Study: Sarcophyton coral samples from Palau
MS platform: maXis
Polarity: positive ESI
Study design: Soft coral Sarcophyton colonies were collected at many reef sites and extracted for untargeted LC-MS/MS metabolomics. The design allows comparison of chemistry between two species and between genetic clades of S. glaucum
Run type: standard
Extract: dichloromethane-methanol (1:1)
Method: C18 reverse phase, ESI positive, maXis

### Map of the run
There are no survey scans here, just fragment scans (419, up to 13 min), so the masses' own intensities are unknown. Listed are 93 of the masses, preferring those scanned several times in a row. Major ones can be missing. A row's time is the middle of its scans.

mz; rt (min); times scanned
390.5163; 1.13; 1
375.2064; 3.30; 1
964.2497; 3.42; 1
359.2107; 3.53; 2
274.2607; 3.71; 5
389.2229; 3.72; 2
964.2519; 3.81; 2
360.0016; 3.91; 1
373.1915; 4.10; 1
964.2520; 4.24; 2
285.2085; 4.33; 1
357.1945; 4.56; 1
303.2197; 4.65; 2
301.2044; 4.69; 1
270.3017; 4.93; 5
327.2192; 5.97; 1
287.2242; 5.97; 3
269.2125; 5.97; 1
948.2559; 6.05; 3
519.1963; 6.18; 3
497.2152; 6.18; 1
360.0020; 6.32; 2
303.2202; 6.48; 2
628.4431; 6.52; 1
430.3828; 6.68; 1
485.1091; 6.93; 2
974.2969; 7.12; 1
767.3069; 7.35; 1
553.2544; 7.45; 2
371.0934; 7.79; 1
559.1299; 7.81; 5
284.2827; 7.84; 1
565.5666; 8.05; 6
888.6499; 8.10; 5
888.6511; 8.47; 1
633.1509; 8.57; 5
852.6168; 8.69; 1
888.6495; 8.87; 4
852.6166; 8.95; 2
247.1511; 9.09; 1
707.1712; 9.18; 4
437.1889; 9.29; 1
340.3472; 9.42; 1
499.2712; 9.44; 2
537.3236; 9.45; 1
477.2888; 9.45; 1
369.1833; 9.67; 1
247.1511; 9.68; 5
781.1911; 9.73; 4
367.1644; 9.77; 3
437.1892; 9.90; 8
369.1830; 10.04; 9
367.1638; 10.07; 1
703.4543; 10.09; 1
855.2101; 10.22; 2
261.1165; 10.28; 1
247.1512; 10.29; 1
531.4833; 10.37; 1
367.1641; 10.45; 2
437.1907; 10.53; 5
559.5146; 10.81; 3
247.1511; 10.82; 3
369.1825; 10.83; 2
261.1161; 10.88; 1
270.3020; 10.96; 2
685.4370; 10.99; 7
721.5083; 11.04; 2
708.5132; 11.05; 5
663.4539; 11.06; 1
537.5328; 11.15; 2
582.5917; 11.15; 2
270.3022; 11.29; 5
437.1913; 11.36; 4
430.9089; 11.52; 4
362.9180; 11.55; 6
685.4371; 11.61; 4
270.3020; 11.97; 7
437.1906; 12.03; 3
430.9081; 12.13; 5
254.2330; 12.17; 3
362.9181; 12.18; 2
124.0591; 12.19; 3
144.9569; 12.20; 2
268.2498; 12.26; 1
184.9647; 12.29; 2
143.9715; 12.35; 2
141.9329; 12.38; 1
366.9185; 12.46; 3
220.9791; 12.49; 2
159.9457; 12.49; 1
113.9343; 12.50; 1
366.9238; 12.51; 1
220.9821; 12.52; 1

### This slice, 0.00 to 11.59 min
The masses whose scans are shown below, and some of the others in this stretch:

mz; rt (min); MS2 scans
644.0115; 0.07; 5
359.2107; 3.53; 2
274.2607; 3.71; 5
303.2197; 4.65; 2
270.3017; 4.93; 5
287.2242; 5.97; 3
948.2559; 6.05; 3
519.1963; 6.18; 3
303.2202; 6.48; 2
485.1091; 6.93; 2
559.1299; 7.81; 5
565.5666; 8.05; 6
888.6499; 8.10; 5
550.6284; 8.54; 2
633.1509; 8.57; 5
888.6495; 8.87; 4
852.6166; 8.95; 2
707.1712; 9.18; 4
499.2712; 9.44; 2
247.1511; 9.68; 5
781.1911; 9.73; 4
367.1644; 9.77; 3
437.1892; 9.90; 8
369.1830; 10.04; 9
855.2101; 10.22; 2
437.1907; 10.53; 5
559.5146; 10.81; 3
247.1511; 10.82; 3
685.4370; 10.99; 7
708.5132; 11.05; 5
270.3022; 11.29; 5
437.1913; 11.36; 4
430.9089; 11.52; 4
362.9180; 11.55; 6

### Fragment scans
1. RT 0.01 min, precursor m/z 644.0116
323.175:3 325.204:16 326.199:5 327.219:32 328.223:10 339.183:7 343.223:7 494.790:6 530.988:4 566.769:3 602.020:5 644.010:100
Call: Likely inorganic or metal-containing ion. This scan alone may not settle the call. (p = 0.78)

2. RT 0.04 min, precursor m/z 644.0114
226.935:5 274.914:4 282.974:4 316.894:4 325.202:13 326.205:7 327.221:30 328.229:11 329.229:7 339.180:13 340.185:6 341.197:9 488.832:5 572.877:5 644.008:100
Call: Likely inorganic or metal-containing ion. This scan alone may not settle the call. (p = 0.78)

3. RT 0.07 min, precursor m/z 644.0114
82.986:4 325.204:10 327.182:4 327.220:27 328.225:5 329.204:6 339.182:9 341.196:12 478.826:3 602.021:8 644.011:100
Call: Likely inorganic or metal-containing ion. This scan alone may not settle the call. (p = 0.78)

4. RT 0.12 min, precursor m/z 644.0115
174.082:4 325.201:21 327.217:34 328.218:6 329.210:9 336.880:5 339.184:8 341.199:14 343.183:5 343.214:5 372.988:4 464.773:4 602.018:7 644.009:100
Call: Likely inorganic or metal-containing ion. This scan alone may not settle the call. (p = 0.78)

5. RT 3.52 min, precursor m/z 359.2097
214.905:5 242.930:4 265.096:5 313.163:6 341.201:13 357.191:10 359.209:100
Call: Tentative composition C22H28N2NaO+. This ion alone may not settle the call.

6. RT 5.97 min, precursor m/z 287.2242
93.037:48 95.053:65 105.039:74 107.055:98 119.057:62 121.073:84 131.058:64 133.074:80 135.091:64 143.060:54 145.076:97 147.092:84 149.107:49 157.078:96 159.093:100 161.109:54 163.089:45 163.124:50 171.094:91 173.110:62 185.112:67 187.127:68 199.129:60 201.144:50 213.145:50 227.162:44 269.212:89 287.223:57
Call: Precursor loses H2O to 269.212. Fragments with one fitting formula: 149.107 C9H13N2+, 147.092 C9H11N2+, 145.076 C9H9N2+.

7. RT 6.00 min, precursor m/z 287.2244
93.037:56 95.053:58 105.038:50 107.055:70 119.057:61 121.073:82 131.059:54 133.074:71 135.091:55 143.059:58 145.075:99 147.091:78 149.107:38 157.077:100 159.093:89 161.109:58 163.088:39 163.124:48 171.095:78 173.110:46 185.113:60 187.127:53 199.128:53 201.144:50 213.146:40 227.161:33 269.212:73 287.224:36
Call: Precursor loses H2O to 269.212. Fragments with one fitting formula: 149.107 C9H13N2+, 147.091 C9H11N2+.

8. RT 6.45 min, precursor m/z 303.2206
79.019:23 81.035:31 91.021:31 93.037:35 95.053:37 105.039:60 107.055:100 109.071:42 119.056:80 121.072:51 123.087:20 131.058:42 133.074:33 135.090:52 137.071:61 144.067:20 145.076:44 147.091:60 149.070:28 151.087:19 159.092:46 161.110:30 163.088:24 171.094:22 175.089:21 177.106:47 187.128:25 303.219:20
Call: Unassigned.

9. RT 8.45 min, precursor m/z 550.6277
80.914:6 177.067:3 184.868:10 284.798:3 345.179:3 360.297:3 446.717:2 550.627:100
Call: Likely inorganic or metal-containing ion. (p = 0.65)

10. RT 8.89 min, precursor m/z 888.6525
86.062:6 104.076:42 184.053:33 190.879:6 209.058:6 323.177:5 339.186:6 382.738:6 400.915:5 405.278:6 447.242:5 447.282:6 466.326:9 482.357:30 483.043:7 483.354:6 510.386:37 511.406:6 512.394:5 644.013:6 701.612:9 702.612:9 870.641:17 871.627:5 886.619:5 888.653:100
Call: Precursor loses NH3 to 871.627, H2O to 870.641.

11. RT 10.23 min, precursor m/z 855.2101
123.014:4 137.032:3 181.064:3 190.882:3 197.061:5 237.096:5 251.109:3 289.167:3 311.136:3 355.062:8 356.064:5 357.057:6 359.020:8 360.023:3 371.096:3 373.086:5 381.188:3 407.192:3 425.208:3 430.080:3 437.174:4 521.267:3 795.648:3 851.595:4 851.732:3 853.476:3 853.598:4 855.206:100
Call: Tentative composition C42H40NaO18+. This scan alone may not settle the call.

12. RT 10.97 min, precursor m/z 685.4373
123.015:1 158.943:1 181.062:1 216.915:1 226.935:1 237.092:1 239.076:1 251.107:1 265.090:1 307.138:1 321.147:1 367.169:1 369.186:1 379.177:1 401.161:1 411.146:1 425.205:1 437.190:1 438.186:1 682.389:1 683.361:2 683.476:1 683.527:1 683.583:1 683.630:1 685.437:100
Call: Tentative composition C42H63NaO4P+. This ion alone may not settle the call.

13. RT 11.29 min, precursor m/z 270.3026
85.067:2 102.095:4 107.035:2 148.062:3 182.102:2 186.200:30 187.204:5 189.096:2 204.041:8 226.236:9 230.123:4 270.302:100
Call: Unassigned.

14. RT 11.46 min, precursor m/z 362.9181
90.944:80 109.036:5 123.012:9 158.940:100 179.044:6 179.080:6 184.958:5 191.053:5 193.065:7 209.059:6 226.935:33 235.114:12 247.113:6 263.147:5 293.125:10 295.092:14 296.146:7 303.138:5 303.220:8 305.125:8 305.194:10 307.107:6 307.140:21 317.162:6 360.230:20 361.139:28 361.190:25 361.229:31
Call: Likely inorganic or metal-containing ion. (p = 0.80)

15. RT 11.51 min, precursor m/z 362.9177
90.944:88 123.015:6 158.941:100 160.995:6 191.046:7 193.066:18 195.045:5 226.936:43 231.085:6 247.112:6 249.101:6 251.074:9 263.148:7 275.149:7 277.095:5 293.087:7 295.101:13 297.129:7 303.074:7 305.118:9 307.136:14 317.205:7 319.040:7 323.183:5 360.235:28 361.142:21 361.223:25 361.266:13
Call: Likely inorganic or metal-containing ion. (p = 0.80)

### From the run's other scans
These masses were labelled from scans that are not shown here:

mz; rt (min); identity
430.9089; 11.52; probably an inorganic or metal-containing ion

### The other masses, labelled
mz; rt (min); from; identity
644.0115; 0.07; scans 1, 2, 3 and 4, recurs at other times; probably an inorganic or metal-containing ion (perhaps background, or a peak's tail)
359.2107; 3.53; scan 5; tentatively C22H28N2NaO+
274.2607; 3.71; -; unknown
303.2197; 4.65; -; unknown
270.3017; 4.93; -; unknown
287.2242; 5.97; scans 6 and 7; unknown
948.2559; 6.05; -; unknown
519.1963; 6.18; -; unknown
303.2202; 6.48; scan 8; unknown
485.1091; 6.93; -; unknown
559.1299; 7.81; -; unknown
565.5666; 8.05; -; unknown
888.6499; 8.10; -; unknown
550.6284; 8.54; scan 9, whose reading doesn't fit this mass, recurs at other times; unknown (perhaps background, or a peak's tail)
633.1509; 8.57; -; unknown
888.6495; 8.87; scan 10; unknown
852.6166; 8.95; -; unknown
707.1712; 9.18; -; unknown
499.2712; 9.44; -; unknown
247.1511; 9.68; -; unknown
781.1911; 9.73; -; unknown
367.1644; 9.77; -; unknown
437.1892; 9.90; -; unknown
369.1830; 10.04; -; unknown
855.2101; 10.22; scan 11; tentatively C42H40NaO18+
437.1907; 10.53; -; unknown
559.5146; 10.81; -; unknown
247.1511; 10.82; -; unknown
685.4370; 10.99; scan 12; tentatively C42H63NaO4P+
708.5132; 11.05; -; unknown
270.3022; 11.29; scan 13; unknown
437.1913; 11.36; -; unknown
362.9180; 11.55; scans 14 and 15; probably an inorganic or metal-containing ion